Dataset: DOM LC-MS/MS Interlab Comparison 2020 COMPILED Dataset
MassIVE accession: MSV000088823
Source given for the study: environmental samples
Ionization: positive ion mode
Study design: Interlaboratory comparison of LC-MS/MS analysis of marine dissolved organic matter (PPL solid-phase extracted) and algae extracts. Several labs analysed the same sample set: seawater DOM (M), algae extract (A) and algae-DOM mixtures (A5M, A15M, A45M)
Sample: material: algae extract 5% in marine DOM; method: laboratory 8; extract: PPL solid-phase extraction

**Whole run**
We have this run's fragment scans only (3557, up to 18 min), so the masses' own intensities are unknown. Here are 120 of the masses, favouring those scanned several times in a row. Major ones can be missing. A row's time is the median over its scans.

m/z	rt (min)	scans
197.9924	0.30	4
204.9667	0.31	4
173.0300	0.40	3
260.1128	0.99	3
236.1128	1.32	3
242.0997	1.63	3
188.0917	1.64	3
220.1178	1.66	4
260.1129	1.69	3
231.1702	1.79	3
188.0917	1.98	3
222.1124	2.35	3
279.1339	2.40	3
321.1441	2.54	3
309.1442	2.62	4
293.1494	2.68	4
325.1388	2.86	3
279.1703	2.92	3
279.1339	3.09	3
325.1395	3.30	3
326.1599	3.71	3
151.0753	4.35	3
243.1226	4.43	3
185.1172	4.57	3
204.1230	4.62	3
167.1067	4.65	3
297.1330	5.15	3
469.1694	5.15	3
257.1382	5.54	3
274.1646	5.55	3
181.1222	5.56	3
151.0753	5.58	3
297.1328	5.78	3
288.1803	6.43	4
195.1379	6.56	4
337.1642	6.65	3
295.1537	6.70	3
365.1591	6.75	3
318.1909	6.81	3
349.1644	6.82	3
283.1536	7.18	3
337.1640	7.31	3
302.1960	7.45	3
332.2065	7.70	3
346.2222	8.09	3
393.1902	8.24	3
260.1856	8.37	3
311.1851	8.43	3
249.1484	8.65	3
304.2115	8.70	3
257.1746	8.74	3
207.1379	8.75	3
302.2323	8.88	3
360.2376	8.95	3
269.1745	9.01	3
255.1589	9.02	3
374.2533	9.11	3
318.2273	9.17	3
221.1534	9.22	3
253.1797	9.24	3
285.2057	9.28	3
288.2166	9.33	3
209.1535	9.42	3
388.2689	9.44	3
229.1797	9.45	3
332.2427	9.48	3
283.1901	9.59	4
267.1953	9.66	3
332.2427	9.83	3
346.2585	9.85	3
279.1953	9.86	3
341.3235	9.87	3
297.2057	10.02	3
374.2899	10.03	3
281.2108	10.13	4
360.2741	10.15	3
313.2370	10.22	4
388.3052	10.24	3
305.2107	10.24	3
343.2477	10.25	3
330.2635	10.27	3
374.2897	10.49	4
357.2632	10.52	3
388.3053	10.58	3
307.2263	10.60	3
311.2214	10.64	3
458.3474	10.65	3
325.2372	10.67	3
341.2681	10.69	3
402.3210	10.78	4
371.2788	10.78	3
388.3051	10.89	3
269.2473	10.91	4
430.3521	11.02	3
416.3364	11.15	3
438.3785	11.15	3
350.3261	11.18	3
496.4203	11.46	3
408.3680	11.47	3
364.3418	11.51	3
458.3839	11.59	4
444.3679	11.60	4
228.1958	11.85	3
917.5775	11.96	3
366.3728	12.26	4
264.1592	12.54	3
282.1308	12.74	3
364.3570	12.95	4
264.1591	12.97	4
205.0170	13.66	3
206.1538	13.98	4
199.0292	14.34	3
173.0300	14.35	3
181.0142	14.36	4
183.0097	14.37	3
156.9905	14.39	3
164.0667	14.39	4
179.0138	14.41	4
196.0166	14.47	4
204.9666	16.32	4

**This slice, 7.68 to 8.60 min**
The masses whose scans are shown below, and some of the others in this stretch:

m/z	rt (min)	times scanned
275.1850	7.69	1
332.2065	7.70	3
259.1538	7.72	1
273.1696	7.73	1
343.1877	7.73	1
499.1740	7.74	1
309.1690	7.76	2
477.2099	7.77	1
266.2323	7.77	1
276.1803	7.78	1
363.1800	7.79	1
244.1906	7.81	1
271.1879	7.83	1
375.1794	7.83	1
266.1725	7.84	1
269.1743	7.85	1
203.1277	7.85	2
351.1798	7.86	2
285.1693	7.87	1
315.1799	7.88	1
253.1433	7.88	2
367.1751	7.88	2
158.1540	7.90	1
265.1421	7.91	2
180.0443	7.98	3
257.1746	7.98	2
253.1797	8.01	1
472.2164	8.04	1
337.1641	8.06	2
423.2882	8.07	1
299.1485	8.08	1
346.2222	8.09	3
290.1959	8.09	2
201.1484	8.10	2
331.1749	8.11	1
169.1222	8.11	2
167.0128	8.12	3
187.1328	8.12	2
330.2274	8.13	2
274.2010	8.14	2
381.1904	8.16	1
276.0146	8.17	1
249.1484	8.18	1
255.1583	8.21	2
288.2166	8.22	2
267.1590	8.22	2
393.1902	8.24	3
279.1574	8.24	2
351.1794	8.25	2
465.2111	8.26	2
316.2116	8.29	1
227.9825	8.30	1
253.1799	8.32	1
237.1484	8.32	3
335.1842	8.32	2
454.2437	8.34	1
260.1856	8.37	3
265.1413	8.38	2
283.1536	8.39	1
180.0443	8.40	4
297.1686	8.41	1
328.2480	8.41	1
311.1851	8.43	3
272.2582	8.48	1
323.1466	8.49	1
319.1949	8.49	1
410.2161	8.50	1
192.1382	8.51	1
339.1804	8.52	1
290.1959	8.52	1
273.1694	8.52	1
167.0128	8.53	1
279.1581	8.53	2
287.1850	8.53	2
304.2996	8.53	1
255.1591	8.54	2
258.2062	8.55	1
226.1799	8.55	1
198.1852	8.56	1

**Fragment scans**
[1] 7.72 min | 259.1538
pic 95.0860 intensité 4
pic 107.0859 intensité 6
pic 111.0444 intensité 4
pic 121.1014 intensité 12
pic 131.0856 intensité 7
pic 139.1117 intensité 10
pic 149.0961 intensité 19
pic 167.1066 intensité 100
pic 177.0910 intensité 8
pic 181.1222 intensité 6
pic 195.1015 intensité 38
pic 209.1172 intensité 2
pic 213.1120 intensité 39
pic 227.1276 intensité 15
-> Tentatively dimethyl 4-oxoundecanedioate, COC(=O)CCCCCCC(=O)CCC(=O)OC or a related isomer (C13H22O5, [M+H]+).
Peaks: 95.0860 = C7H11+; 107.0859 = C8H11+; 111.0444 = C6H7O2+; 121.1014 = C9H13+; 131.0856 = C10H11+; 139.1117 = C9H15O+; 149.0961 = C10H13O+; 167.1066 = C10H15O2+ (loss of C3H8O3); 177.0910 = C11H13O2+; 181.1222 = C11H17O2+ (loss of C2H6O3); 195.1015 = C11H15O3+; 213.1120 = C11H17O4+ (loss of C2H6O); 227.1276 = C12H19O4+ (loss of CH4O)

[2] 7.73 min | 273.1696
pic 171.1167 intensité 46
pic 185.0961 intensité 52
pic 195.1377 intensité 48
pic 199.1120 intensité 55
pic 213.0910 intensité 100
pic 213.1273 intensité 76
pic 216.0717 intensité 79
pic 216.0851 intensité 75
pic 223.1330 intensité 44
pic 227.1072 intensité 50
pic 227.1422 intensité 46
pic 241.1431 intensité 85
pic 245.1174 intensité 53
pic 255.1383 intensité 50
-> Composition C14H25O5+; not identified further. A better scan would help confirm this.

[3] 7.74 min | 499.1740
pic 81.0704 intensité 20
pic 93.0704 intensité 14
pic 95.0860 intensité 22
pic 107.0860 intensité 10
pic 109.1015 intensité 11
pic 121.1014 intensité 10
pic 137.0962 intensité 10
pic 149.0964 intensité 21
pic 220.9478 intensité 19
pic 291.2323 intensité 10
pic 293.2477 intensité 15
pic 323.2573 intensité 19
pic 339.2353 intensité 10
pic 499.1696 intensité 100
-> By mass alone: 149.0964 C10H13O+, 137.0962 C9H13O+, 121.1014 C9H13+, 109.1015 C8H13+, 107.0860 C8H11+, 95.0860 C7H11+, 93.0704 C7H9+, 81.0704 C6H9+.

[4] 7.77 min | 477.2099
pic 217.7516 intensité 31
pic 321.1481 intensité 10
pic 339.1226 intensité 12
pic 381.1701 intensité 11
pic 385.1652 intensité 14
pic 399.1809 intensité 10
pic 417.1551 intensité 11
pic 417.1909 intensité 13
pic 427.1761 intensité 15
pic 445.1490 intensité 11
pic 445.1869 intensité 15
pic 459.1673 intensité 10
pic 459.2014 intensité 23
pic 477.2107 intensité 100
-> Losses from the precursor: H2O to 459.2014, C2H4O2 to 417.1909.

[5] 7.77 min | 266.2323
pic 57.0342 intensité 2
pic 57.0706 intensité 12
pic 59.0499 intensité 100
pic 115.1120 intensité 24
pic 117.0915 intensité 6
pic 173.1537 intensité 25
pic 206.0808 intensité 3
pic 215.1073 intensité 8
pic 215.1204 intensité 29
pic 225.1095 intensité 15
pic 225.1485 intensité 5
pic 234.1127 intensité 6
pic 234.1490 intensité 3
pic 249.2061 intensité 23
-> Tentatively Tri(propylene glycol) butyl ether, CCCCOCC(C)OCC(C)OCC(C)O or a related isomer (C13H28O4, [M+NH4]+). Likely class: Organooxygen compounds.
Chance of each structure for C13H28O4 [M+NH4]+: Tri(propylene glycol) butyl ether, CCCCOCC(C)OCC(C)OCC(C)O: 36%; 3-[3-(3-butoxypropoxy)propoxy]propan-1-ol, CCCCOCCCOCCCOCCCO: 14%; none of these: 50%
Peaks: 57.0706 = C4H9+; 59.0499 = C3H7O+; 115.1120 = C7H15O+; 117.0915 = C6H13O2+; 173.1537 = C10H21O2+; 249.2061 = C13H29O4+ (loss of NH3)

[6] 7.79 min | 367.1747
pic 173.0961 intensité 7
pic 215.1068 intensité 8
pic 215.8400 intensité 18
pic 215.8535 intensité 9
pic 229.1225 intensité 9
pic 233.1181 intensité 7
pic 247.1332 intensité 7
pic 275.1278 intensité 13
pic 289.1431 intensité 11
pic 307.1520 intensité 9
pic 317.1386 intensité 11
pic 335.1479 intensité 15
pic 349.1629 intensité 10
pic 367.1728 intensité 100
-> Not annotated.

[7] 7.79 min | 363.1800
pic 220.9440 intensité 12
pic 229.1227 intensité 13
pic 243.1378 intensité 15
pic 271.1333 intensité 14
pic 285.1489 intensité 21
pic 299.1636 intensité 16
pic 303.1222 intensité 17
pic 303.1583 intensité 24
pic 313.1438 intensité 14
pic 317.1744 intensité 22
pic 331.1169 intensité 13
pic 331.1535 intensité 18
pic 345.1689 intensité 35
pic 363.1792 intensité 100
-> C20H27O6+; most likely C20H26O6 as [M+H]+. No structure assigned.
Peaks: 229.1227 = C15H17O2+; 243.1378 = C16H19O2+; 271.1333 = C17H19O3+ (loss of C3H8O3); 285.1489 = C18H21O3+ (loss of C2H6O3); 313.1438 = C19H21O4+; 317.1744 = C19H25O4+ (loss of CH2O2); 363.1792 = C20H27O6+ (precursor)

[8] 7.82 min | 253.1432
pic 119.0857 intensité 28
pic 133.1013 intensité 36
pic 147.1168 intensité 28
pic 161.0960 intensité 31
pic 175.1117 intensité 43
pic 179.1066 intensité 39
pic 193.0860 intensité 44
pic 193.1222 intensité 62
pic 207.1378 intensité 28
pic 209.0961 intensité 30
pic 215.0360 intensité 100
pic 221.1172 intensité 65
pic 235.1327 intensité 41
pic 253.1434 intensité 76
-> C14H21O4+; most likely C14H20O4 as [M+H]+. No structure assigned.
Peaks: 119.0857 = C9H11+; 133.1013 = C10H13+; 147.1168 = C11H15+; 161.0960 = C11H13O+ (loss of C3H8O3); 175.1117 = C12H15O+ (loss of C2H6O3); 179.1066 = C11H15O2+ (loss of C3H6O2); 193.0860 = C11H13O3+ (loss of C3H8O); 193.1222 = C12H17O2+ (loss of C2H4O2); 207.1378 = C13H19O2+ (loss of CH2O2); 221.1172 = C13H17O3+ (loss of CH4O); 235.1327 = C14H19O3+ (loss of H2O); 253.1434 = C14H21O4+ (precursor)

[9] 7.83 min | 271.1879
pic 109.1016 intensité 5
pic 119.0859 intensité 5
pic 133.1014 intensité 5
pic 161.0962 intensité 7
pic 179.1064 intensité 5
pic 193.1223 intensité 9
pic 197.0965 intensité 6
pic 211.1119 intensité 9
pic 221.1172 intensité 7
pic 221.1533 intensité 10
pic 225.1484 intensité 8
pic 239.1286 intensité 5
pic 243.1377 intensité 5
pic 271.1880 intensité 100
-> Composition C13H28NaO4+; not identified further. Another ion of the same compound would help confirm this.

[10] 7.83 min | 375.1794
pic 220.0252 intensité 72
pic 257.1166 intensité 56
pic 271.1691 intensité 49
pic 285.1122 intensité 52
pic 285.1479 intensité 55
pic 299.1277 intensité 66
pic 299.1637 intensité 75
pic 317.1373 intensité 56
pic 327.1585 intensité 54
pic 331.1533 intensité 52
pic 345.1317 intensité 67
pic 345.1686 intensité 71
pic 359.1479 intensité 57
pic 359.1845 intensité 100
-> C21H27O6+; most likely C21H26O6 as [M+H]+. No structure assigned. A better scan would help confirm this.
Peaks: 271.1691 = C18H23O2+; 285.1122 = C17H17O4+ (loss of C4H10O2); 299.1277 = C18H19O4+ (loss of C3H8O2)

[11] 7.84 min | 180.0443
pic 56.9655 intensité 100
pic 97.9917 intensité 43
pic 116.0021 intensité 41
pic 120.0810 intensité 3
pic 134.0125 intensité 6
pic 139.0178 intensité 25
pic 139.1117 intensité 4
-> Likely calcium adduct ion: CaC6H10N3O+.

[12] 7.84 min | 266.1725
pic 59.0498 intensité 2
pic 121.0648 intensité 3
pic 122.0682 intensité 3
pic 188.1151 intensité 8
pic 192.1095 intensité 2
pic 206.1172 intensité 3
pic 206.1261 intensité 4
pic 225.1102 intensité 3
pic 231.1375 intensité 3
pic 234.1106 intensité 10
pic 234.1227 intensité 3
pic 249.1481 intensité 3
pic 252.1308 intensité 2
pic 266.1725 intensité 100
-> Composition C13H25NNaO3+; not identified further. Another ion of the same compound would help confirm this.

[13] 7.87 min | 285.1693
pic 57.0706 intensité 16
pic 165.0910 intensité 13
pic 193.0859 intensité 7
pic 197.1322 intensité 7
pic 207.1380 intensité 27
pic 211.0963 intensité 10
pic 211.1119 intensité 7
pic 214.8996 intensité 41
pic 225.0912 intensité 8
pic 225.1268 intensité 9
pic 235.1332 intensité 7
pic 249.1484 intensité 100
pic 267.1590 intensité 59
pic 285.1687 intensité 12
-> C15H25O5+; most likely C15H24O5 as [M+H]+. No structure assigned.
Peaks: 57.0706 = C4H9+; 165.0910 = C10H13O2+; 207.1380 = C13H19O2+ (loss of C2H6O3); 211.0963 = C11H15O4+ (loss of C4H10O); 235.1332 = C14H19O3+; 249.1484 = C15H21O3+ (loss of 2 H2O); 267.1590 = C15H23O4+ (loss of H2O); 285.1687 = C15H25O5+ (precursor)

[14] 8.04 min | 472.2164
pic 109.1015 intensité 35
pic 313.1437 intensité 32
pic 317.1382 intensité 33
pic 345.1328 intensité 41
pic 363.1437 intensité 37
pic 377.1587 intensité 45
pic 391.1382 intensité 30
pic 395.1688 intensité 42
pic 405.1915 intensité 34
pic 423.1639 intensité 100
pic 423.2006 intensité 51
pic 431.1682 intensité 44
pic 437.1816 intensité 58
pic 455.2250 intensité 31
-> Losses from the precursor: H2O + NH3 to 437.1816. By mass alone: 109.1015 C8H13+.

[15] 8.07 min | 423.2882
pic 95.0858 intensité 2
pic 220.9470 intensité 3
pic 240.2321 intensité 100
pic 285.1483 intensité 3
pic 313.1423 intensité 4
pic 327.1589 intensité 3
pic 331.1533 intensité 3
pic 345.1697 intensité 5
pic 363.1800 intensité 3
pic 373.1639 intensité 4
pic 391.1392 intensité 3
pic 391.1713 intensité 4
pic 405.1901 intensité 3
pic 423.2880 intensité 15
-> Tentatively CCCCCCCCCCCC(=O)NCCC[N+](C)(C)CC(O)CS(=O)(=O)[O-] or a related isomer (C20H42N2O5S, [M+H]+). Likely class: Fatty Acyls.
Peaks: 240.2321 = C15H30NO+; 423.2880 = C20H43N2O5S+ (precursor)

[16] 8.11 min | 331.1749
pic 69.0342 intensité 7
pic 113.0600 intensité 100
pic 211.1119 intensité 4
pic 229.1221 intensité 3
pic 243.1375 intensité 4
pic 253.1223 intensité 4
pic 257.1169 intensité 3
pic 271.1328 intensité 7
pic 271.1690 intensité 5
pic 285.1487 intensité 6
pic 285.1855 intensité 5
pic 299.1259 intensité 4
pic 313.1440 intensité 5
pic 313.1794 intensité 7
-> Best ion formula, uncertain: C16H27O7+. Another ion of the same compound would help confirm this.
Peaks: 69.0342 = C4H5O+; 113.0600 = C6H9O2+; 211.1119 = C15H15O+

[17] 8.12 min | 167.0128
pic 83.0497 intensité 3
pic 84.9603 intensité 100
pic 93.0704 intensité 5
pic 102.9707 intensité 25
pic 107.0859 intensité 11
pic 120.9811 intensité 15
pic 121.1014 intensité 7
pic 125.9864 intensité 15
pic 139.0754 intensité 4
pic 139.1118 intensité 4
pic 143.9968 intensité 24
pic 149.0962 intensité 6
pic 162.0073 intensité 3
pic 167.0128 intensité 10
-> Reads as inorganic or metal-containing ion.

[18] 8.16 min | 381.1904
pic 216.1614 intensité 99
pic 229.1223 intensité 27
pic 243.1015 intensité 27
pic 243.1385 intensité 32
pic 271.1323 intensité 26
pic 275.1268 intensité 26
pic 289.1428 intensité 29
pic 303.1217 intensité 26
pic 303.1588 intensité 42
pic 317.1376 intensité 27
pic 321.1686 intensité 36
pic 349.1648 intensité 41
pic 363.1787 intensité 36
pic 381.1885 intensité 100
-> Losses from the precursor: CH4O to 349.1648.

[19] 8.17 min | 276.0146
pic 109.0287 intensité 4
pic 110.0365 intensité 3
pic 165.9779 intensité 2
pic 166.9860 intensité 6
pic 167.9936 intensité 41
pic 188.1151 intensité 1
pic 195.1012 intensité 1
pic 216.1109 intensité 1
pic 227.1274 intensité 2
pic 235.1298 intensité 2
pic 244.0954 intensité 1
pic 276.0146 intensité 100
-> Best ion formula, uncertain: C13H10NO2S2+. Likely class: Benzothiazoles.
Chance of each structure for C13H9NO2S2 [M+H]+: 2-(1,3-benzothiazol-2-ylsulfanyl)benzene-1,4-diol, Oc1ccc(O)c(Sc2nc3ccccc3s2)c1: 25%; none of these: 75%
Peaks: 109.0287 = C6H5O2+; 165.9779 = C7H4NS2+; 166.9860 = C7H5NS2+•; 167.9936 = C7H6NS2+; 276.0146 = C13H10NO2S2+ (precursor)

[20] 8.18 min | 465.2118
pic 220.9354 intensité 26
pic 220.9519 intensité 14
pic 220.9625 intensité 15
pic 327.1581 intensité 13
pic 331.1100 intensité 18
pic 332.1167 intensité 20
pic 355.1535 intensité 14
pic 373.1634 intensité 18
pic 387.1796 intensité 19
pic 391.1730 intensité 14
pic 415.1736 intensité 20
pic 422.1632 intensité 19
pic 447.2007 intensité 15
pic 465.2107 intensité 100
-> Best ion formula, uncertain: C24H33O9+.

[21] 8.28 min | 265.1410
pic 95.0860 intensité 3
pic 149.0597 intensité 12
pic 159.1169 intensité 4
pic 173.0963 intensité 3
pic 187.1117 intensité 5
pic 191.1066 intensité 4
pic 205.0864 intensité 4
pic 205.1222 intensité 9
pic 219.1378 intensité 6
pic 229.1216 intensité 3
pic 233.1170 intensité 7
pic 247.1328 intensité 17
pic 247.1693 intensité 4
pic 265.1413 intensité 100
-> Losses from the precursor: 2 H2O to 229.1216. By mass alone: 95.0860 C7H11+.

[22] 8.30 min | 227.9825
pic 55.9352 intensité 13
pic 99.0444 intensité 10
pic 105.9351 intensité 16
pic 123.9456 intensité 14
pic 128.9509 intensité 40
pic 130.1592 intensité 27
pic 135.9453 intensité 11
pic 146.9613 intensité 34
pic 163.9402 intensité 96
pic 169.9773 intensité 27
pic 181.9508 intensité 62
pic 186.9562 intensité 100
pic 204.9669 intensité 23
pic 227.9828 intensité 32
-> Reads as inorganic or metal-containing ion.

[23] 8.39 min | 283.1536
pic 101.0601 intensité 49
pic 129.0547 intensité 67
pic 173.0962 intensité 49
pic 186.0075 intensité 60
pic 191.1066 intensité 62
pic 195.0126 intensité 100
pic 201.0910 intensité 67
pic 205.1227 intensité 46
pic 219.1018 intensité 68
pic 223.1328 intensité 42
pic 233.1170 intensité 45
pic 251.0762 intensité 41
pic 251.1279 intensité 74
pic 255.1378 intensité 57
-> C15H23O5+; most likely C15H22O5 as [M+H]+. No structure assigned.
Peaks: 101.0601 = C5H9O2+; 129.0547 = C6H9O3+; 173.0962 = C12H13O+; 191.1066 = C12H15O2+ (loss of C3H8O3); 201.0910 = C13H13O2+; 205.1227 = C13H17O2+ (loss of C2H6O3); 219.1018 = C13H15O3+; 223.1328 = C13H19O3+ (loss of C2H4O2); 233.1170 = C14H17O3+; 251.1279 = C14H19O4+ (loss of CH4O)

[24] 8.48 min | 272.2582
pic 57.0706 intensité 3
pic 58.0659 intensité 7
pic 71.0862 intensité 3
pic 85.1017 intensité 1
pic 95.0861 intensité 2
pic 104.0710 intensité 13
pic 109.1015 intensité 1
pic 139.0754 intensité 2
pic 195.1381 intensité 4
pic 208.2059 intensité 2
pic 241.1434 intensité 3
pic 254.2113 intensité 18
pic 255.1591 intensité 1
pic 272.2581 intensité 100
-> C16H34NO2+; most likely C16H33NO2 as [M+H]+. No structure assigned.
Chance of each structure for C16H33NO2 [M+H]+: 2-(Dodecyldimethylammonio)acetate, CCCCCCCCCCCC[N+](C)(C)CC(=O)[O-]: 42%; none of these: 58%
Peaks: 57.0706 = C4H9+; 58.0659 = C3H8N+; 71.0862 = C5H11+; 85.1017 = C6H13+; 95.0861 = C7H11+; 104.0710 = C4H10NO2+; 109.1015 = C8H13+; 208.2059 = C14H26N+; 272.2581 = C16H34NO2+ (precursor)

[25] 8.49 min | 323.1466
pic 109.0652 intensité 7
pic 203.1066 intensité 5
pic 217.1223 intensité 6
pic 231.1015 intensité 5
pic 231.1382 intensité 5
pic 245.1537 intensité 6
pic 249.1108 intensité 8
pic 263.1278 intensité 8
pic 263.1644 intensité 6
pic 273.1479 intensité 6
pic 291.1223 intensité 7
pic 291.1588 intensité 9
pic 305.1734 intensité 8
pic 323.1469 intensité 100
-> Best ion formula, uncertain: C15H24NaO6+. A better scan would help confirm this.
Peaks: 109.0652 = C7H9O+; 203.1066 = C13H15O2+; 217.1223 = C14H17O2+; 231.1015 = C14H15O3+; 231.1382 = C15H19O2+; 249.1108 = C12H18NaO4+ (loss of C3H6O2); 263.1278 = C15H19O4+; 323.1469 = C15H24NaO6+ (precursor)

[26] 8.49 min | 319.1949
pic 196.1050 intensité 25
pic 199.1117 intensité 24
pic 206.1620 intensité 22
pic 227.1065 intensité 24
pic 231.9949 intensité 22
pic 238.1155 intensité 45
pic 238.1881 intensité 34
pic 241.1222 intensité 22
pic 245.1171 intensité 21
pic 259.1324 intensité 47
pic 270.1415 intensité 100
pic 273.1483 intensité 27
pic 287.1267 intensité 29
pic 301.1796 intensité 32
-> No confident match or formula.

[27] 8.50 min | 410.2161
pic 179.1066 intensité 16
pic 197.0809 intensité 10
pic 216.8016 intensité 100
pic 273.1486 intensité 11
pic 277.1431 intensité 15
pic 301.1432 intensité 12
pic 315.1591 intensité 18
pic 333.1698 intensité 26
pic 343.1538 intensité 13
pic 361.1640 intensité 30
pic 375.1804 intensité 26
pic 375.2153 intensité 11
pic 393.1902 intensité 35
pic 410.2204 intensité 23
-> Composition C21H32NO7+; not identified further. A better scan would help confirm this.

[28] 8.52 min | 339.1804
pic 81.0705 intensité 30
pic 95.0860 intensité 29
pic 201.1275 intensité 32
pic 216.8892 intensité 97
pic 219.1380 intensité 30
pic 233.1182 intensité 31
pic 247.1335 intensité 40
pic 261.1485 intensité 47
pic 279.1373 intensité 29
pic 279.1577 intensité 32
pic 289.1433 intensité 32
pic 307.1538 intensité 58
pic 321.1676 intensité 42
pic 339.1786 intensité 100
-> By mass alone: 95.0860 C7H11+, 81.0705 C6H9+.

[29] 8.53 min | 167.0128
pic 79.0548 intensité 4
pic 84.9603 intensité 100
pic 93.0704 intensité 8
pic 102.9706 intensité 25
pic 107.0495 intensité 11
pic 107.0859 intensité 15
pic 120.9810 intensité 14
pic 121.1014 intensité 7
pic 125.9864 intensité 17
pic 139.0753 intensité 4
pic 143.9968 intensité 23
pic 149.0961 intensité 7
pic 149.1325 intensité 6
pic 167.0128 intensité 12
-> Reads as inorganic or metal-containing ion.

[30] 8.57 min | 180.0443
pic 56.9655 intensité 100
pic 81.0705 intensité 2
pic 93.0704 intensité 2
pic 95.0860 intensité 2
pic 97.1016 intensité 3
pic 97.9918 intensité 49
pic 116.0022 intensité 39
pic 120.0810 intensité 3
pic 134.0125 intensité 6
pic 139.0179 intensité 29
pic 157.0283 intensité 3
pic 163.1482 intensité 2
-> Likely calcium adduct ion: CaC6H10N3O+.

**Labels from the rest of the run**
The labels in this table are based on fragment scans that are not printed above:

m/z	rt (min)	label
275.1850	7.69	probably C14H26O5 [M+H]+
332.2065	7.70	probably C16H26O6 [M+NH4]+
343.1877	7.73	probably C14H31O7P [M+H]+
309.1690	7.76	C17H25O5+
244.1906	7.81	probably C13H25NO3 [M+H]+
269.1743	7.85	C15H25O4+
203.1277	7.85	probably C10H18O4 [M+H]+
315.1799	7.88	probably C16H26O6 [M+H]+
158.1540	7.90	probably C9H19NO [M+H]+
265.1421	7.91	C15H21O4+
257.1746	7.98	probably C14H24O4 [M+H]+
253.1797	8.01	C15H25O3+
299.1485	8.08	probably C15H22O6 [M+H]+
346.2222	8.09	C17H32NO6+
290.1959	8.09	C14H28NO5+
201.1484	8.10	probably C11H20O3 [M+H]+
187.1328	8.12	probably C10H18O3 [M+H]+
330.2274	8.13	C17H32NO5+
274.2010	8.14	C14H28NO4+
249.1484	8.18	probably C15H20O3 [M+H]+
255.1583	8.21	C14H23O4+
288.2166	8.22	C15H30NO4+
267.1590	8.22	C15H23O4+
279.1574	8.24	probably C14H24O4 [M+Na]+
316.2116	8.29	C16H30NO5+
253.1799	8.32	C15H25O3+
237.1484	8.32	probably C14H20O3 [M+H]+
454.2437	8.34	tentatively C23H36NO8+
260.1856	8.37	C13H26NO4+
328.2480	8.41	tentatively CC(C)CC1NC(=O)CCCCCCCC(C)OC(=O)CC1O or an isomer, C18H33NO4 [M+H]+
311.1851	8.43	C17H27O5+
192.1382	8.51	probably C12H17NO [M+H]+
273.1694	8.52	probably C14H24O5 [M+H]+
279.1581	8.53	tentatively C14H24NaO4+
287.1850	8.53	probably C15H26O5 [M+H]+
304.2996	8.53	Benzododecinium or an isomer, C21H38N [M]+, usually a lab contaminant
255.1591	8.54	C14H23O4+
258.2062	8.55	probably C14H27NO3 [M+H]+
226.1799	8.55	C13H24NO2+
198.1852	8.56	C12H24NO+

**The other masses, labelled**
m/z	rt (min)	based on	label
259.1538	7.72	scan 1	tentatively dimethyl 4-oxoundecanedioate or an isomer, C13H22O5 [M+H]+
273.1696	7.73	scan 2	probably C14H25O5+
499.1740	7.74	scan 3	unknown
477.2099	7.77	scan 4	unknown
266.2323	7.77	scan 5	tentatively Tri(propylene glycol) butyl ether or an isomer, C13H28O4 [M+NH4]+, usually a lab contaminant
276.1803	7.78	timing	probably [M+NH4]+ of the molecule that gives 259.1538 (tentatively dimethyl 4-oxoundecanedioate or an isomer)
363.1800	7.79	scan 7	probably C20H26O6 [M+H]+
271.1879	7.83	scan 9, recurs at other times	probably C13H28NaO4+ (perhaps background, or a peak's tail)
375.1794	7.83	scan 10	probably C21H26O6 [M+H]+
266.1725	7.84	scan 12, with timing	probably [M+Na]+ of the molecule that gives 244.1906 (C13H25NO3)
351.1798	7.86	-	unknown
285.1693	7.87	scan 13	probably C15H24O5 [M+H]+
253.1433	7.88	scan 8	probably C14H20O4 [M+H]+
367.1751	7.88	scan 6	unknown
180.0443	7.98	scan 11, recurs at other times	probably a calcium adduct ion (perhaps background, or a peak's tail)
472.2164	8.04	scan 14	unknown
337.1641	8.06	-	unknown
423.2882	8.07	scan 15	tentatively CCCCCCCCCCCC(=O)NCCC[N+](C)(C)CC(O)CS(=O)(=O)[O-] or an isomer, C20H42N2O5S [M+H]+, usually a lab contaminant
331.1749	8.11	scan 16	tentatively C16H27O7+
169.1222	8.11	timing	probably [M+H-H2O]+ of the molecule that gives 187.1328 (C10H18O3)
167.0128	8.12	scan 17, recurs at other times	probably an inorganic or metal-containing ion (perhaps background, or a peak's tail)
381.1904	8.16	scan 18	unknown
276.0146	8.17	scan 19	tentatively C13H10NO2S2+
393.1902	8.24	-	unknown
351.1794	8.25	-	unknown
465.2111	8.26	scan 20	tentatively C24H33O9+
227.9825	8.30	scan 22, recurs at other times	probably an inorganic or metal-containing ion (perhaps background, or a peak's tail)
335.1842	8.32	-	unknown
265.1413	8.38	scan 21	unknown
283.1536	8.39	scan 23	probably C15H22O5 [M+H]+
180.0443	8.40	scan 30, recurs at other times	probably a calcium adduct ion (perhaps background, or a peak's tail)
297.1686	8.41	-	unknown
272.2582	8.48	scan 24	probably C16H33NO2 [M+H]+
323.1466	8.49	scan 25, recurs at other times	tentatively C15H24NaO6+ (perhaps background, or a peak's tail)
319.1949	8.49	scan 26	unknown
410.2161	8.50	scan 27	probably C21H32NO7+
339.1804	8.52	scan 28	unknown
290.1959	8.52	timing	probably [M+NH4]+ of the molecule that gives 273.1694 (C14H24O5)
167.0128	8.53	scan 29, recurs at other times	probably an inorganic or metal-containing ion (perhaps background, or a peak's tail)

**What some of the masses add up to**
- At 7.72 min, 2 masses probably come from one molecule, tentatively dimethyl 4-oxoundecanedioate or an isomer (C13H22O5): 259.1538 [M+H]+ and 276.1803 [M+NH4]+.
- At 7.81 min, 2 masses probably come from one molecule, C13H25NO3: 244.1906 [M+H]+ and 266.1725 [M+Na]+.
- At 8.12 min, 2 masses probably come from one molecule, C10H18O3: 187.1328 [M+H]+ and 169.1222 [M+H-H2O]+.
- At 8.52 min, 2 masses probably come from one molecule, C14H24O5: 273.1694 [M+H]+ and 290.1959 [M+NH4]+.